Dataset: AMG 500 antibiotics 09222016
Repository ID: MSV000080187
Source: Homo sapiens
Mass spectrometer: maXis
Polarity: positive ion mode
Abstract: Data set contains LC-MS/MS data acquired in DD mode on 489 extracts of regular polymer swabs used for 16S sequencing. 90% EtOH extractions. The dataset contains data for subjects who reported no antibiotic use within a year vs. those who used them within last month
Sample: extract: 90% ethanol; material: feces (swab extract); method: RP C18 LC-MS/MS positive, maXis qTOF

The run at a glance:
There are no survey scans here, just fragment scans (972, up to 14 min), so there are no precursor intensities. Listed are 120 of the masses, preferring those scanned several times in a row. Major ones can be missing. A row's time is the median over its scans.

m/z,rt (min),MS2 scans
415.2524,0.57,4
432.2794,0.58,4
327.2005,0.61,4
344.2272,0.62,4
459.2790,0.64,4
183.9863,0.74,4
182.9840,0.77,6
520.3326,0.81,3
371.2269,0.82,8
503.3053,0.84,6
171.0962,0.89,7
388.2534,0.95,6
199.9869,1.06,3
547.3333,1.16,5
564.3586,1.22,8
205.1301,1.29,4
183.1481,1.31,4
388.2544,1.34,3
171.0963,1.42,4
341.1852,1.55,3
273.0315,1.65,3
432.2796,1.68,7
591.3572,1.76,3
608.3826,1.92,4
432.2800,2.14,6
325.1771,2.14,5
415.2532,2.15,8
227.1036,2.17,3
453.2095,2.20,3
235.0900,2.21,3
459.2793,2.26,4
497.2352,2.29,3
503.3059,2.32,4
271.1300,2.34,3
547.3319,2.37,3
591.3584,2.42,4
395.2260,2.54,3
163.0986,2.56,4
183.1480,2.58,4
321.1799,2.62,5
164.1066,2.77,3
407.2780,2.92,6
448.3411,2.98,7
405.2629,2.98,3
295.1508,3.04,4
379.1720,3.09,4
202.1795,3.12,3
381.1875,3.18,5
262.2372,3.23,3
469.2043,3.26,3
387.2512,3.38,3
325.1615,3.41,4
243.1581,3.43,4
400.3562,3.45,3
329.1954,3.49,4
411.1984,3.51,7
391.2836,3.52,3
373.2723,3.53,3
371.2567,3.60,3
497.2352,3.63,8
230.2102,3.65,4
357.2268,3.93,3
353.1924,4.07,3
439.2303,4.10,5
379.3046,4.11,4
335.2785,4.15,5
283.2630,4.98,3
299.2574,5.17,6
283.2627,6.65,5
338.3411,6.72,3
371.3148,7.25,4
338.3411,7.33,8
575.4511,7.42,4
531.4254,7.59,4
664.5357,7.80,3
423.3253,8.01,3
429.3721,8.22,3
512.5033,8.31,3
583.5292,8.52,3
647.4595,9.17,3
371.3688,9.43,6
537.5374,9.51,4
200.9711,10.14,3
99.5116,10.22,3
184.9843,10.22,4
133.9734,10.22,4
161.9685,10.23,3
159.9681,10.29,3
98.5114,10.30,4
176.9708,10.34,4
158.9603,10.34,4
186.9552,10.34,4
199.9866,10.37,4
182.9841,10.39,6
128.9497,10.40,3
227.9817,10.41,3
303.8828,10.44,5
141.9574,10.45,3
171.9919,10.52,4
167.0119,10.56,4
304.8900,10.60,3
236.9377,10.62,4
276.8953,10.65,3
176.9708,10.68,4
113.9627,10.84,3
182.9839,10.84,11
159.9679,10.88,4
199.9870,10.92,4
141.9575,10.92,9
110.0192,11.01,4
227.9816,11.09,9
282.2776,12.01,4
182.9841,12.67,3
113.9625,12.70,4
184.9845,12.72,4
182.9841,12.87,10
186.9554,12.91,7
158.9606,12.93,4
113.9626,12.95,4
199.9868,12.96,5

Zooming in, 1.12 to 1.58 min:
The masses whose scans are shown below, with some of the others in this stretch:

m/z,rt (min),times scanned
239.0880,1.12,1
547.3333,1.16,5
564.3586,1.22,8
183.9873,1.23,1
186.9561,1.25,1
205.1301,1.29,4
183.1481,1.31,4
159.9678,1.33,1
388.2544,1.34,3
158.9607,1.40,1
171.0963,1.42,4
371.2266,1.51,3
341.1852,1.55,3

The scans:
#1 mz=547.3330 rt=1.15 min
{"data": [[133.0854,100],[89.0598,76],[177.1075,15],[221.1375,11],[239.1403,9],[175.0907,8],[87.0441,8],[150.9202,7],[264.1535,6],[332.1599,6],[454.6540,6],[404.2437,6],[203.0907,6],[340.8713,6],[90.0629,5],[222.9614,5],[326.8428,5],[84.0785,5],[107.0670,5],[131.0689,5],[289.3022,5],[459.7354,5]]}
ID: Likely dodecaethylene glycol, OCCOCCOCCOCCOCCOCCOCCOCCOCCOCCOCCOCCO (C24H50O13, [M+H]+). Likely class: Organooxygen compounds.
Annotated peaks: 87.0441: C4H7O2+ | 89.0598: C4H9O2+ from *CCOCCO | 131.0689: C6H11O3+ | 133.0854: C6H13O3+ from *CCOCCOCCO | 203.0907: C9H15O5+ | 221.1375: C10H21O5+ from *CCOCCOCCOCCOCCO | 239.1403: C17H19O+
Chance of each structure for C24H50O13 [M+H]+: dodecaethylene glycol, OCCOCCOCCOCCOCCOCCOCCOCCOCCOCCOCCOCCO, p=83% | OCCOCCOCCOCCOCCOCCCCOCCOCCOCCOCCOCCOO, p=5% | other, p=12%

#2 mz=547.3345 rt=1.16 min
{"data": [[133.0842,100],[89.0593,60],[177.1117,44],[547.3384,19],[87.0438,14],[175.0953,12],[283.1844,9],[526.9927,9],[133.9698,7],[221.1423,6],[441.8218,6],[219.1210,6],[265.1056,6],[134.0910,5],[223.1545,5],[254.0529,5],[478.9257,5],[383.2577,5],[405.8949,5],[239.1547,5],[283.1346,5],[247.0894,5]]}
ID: Likely dodecaethylene glycol, OCCOCCOCCOCCOCCOCCOCCOCCOCCOCCOCCOCCO (C24H50O13, [M+H]+).
Annotated peaks: 87.0438: C4H7O2+ | 89.0593: C4H9O2+ from *CCOCCO | 133.0842: C6H13O3+ from *CCOCCOCCO | 175.0953: C8H15O4+ | 177.1117: C8H17O4+ from *CCOCCOCCOCCO | 219.1210: C10H19O5+ | 265.1056: C14H17O5+
Chance of each structure for C24H50O13 [M+H]+: dodecaethylene glycol, OCCOCCOCCOCCOCCOCCOCCOCCOCCOCCOCCOCCO, p=83% | OCCOCCOCCOCCOCCOCCCCOCCOCCOCCOCCOCCOO, p=3% | other, p=14%

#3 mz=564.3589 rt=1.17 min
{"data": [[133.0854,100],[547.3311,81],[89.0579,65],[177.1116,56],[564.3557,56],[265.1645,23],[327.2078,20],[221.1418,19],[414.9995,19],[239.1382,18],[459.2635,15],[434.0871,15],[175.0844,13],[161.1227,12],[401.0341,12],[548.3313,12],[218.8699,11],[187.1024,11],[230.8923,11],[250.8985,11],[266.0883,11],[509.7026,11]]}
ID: Comes out with scan 1, and the two masses fit one molecule, C24H50O13, as [M+H]+ there and [M+NH4]+ here. So this ion is probably C24H54NO13+.

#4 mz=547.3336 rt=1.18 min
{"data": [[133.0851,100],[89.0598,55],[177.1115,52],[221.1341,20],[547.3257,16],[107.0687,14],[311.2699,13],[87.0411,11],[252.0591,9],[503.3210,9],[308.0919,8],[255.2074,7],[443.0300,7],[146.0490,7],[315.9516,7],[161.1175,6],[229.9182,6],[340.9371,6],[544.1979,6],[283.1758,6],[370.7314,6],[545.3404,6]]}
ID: Likely dodecaethylene glycol, OCCOCCOCCOCCOCCOCCOCCOCCOCCOCCOCCOCCO (C24H50O13, [M+H]+). Likely class: Organooxygen compounds.
Annotated peaks: 89.0598: C4H9O2+ from *CCOCCO | 107.0687: C4H11O3+ from *OCCOCCO | 133.0851: C6H13O3+ from *CCOCCOCCO | 177.1115: C8H17O4+ from *CCOCCOCCOCCO | 255.2074: C19H27+ | 547.3257: C24H51O13+ (precursor)
Chance of each structure for C24H50O13 [M+H]+: dodecaethylene glycol, OCCOCCOCCOCCOCCOCCOCCOCCOCCOCCOCCOCCO, p=82% | OCCOCCOCCOCCOCCOCCCCOCCOCCOCCOCCOCCOO, p=7% | other, p=11%

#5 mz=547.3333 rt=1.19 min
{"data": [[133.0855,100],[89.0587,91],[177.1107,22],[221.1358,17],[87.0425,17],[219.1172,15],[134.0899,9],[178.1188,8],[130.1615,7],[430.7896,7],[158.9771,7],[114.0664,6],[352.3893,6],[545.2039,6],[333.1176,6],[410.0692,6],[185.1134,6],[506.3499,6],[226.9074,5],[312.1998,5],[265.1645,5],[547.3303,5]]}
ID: Likely dodecaethylene glycol, OCCOCCOCCOCCOCCOCCOCCOCCOCCOCCOCCOCCO (C24H50O13, [M+H]+). Likely class: Organooxygen compounds.
Annotated peaks: 87.0425: C4H7O2+ | 89.0587: C4H9O2+ from *CCOCCO | 133.0855: C6H13O3+ from *CCOCCOCCO | 177.1107: C8H17O4+ from *CCOCCOCCOCCO | 221.1358: C10H21O5+ from *CCOCCOCCOCCOCCO | 547.3303: C24H51O13+ (precursor)
Chance of each structure for C24H50O13 [M+H]+: dodecaethylene glycol, OCCOCCOCCOCCOCCOCCOCCOCCOCCOCCOCCOCCO, p=83% | OCCOCCOCCOCCOCCOCCCCOCCOCCOCCOCCOCCOO, p=4% | other, p=13%

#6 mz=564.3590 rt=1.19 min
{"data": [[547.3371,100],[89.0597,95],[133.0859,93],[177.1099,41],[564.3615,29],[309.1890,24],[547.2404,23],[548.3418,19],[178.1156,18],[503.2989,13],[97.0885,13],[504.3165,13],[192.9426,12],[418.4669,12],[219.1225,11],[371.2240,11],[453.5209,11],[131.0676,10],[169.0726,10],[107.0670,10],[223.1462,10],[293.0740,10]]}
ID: Elutes with scan 1, and the two masses fit one molecule, C24H50O13, as [M+H]+ there and [M+NH4]+ here. The ion is then C24H54NO13+.
Annotated peaks: 89.0597: C4H9O2+ | 133.0859: C6H13O3+ | 169.0726: C8H11NO3+• | 177.1099: C8H17O4+ | 219.1225: C13H17NO2+• | 223.1462: C17H19+ | 309.1890: C14H29O7+ | 371.2240: C16H35O9+ loss of C8H19NO4

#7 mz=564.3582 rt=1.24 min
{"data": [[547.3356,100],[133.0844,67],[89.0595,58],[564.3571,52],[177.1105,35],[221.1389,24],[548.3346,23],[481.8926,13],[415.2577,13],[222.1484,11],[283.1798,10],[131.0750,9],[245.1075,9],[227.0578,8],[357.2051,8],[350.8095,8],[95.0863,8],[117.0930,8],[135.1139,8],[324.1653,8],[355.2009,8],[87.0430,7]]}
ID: Comes out with scan 1, and together they fit one molecule, C24H50O13, as [M+H]+ there and [M+NH4]+ here. The ion is then C24H54NO13+.
Annotated peaks: 87.0430: C4H7O2+ | 89.0595: C4H9O2+ | 133.0844: C6H13O3+ | 177.1105: C8H17O4+ | 221.1389: C13H19NO2+• | 222.1484: C13H20NO2+ | 564.3571: C24H54NO13+ (precursor)

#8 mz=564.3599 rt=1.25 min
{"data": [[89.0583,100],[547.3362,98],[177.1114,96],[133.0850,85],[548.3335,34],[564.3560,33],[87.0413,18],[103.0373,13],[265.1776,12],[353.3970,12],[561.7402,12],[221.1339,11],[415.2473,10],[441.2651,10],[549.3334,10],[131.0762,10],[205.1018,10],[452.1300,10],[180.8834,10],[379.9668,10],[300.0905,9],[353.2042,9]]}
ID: Comes out with scan 1, and the two masses fit one molecule, C24H50O13, as [M+H]+ there and [M+NH4]+ here. Likely dodecaethylene glycol, OCCOCCOCCOCCOCCOCCOCCOCCOCCOCCOCCOCCO (C24H50O13, [M+NH4]+). A better scan would help confirm this.
Annotated peaks: 89.0583: C4H9O2+ from *CCOCCO | 103.0373: C4H7O3+ | 133.0850: C6H13O3+ from *CCOCCOCCO | 177.1114: C8H17O4+ from *CCOCCOCCOCCO | 265.1776: C16H25O3+ | 300.0905: C9H18NO10+ | 564.3560: C24H54NO13+ (precursor)
Chance of each structure for C24H50O13 [M+NH4]+: dodecaethylene glycol, OCCOCCOCCOCCOCCOCCOCCOCCOCCOCCOCCOCCO, p=77% | COC(COCCOCCOCCOCCOCCOCCOCCOCCOCCOCCO)OC, p=6% | other, p=17%

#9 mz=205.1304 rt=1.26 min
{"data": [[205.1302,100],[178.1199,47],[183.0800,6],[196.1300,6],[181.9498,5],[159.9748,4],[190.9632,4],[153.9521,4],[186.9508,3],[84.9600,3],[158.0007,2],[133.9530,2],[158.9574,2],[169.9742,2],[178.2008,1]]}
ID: The ion is C10H18N2NaO+. A better scan would help confirm this.
Annotated peaks: 178.1199: C9H17NNaO+ loss of HCN | 205.1302: C10H18N2NaO+ (precursor)

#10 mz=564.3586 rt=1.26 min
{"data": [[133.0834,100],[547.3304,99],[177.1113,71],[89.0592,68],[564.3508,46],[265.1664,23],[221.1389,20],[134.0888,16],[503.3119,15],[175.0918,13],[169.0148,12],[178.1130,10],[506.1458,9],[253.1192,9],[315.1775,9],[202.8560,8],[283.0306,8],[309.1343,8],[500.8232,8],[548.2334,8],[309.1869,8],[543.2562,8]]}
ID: Elutes with scan 1, and together they fit one molecule, C24H50O13, as [M+H]+ there and [M+NH4]+ here. The ion is then C24H54NO13+.
Annotated peaks: 89.0592: C4H9O2+ | 177.1113: C8H17O4+ | 221.1389: C13H19NO2+• | 253.1192: C17H17O2+ | 265.1664: C15H23NO3+• | 309.1869: C14H29O7+ | 547.3304: C24H51O13+ loss of NH3 | 564.3508: C24H54NO13+ (precursor)

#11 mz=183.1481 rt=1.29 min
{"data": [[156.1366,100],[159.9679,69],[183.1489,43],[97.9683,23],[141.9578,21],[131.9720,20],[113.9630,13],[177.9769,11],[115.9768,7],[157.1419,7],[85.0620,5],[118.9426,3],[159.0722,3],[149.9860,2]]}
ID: Likely formula C10H18N2O ([M+H]+, ion C10H19N2O+). Much of the strong signal is not assigned to this ion.

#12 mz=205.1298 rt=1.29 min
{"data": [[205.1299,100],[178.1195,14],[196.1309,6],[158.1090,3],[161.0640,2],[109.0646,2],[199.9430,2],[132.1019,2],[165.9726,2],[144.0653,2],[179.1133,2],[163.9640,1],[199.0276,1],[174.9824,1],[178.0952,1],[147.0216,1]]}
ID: Comes out with scan 11, and the two masses fit one molecule, C10H18N2O, as [M+H]+ there and [M+Na]+ here. That would make the ion C10H18N2NaO+.
Annotated peaks: 109.0646: C7H9O+ loss of C3H9N2Na | 178.1195: C9H17NNaO+ loss of HCN | 179.1133: C8H16N2NaO+ loss of C2H2 | 205.1299: C10H18N2NaO+ (precursor)

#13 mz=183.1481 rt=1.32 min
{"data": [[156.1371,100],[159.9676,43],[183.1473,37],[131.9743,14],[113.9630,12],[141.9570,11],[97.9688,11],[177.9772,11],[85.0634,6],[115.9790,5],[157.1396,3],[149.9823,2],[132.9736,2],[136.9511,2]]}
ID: Likely formula C10H18N2O ([M+H]+, ion C10H19N2O+).

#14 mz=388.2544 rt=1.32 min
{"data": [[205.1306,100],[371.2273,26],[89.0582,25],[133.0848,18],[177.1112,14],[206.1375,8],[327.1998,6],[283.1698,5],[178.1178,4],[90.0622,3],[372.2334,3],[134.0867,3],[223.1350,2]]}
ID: Tentative composition C16H38NO9+.
Annotated peaks: 89.0582: C4H9O2+ | 133.0848: C6H13O3+ | 177.1112: C8H17O4+ | 206.1375: C9H20NO4+ | 327.1998: C14H31O8+ loss of C2H7NO

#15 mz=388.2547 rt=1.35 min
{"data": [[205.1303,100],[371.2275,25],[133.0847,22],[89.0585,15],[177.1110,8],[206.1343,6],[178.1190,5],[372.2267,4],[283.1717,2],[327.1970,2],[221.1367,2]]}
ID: Tentative composition C16H38NO9+.
Annotated peaks: 89.0585: C4H9O2+ | 133.0847: C6H13O3+ | 177.1110: C8H17O4+

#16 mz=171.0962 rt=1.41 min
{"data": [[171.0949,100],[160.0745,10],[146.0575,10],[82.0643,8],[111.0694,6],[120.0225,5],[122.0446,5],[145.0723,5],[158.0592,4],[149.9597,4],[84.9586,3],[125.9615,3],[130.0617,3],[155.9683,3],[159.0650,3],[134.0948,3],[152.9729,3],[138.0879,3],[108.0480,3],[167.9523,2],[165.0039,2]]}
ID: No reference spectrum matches. No confident formula. Low-mass fragments fit 82.0643 C5H8N+.

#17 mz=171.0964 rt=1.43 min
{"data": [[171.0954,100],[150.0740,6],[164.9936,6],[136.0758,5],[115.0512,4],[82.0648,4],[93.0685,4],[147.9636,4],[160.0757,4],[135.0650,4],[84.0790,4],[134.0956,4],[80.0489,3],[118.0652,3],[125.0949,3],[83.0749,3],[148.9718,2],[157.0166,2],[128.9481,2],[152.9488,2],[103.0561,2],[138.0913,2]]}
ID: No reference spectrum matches. No confident formula. Low-mass fragments fit 82.0648 C5H8N+, 80.0489 C5H6N+.

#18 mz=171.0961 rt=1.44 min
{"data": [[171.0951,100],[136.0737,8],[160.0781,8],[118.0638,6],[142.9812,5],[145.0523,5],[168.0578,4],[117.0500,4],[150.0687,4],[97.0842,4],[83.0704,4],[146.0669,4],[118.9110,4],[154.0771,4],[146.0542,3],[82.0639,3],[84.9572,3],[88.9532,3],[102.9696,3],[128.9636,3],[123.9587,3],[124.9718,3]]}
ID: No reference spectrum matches. No confident formula.

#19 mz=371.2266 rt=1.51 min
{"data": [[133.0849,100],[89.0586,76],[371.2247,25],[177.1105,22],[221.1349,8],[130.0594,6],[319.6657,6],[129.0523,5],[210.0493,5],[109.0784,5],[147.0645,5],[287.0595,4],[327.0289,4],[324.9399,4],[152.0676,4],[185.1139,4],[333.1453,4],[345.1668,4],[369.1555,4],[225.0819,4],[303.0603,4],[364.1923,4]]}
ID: Tentative composition C16H35O9+. A better scan would help confirm this.
Annotated peaks: 89.0586: C4H9O2+ | 133.0849: C6H13O3+ | 147.0645: C6H11O4+ | 177.1105: C8H17O4+ loss of C8H18O5 | 371.2247: C16H35O9+ (precursor)

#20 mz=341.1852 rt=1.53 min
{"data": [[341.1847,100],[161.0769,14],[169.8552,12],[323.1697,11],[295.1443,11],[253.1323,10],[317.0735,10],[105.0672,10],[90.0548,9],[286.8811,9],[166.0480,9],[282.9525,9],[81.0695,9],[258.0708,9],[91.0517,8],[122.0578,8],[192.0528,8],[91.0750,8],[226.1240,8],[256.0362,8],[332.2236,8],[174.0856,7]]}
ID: Tentative composition C20H25N2O3+.

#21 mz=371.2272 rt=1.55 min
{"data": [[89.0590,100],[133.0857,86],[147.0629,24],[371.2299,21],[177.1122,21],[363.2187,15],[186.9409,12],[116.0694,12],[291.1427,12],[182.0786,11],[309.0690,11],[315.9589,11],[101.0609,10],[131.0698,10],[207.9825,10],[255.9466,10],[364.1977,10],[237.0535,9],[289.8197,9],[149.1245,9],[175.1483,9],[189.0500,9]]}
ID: Tentative composition C16H35O9+.
Annotated peaks: 89.0590: C4H9O2+ | 131.0698: C6H11O3+ | 133.0857: C6H13O3+ | 291.1427: C13H23O7+

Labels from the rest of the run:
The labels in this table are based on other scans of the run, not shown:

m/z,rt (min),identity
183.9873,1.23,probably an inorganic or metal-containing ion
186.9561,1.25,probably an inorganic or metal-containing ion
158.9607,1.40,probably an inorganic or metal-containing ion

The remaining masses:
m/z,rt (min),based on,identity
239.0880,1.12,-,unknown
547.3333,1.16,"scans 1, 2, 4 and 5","likely dodecaethylene glycol, C24H50O13 [M+H]+, usually a lab contaminant"
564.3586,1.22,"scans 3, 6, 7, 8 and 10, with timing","probably [M+NH4]+ of the molecule that gives 547.3333 (likely dodecaethylene glycol), usually a lab contaminant"
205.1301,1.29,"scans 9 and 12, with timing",probably [M+Na]+ of the molecule that gives 183.1481 (C10H18N2O)
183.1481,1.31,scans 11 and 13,probably C10H18N2O [M+H]+ (the spectrum may be mixed)
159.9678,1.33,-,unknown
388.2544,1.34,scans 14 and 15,tentatively C16H38NO9+
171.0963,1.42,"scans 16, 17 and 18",unknown
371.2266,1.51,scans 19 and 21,tentatively C16H35O9+
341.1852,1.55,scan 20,tentatively C20H25N2O3+

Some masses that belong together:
- At 1.16 min, 2 masses probably come from one molecule, likely dodecaethylene glycol (C24H50O13), usually a lab contaminant: 547.3333 [M+H]+ and 564.3586 [M+NH4]+.
- At 1.31 min, 2 masses probably come from one molecule, C10H18N2O: 183.1481 [M+H]+ and 205.1301 [M+Na]+.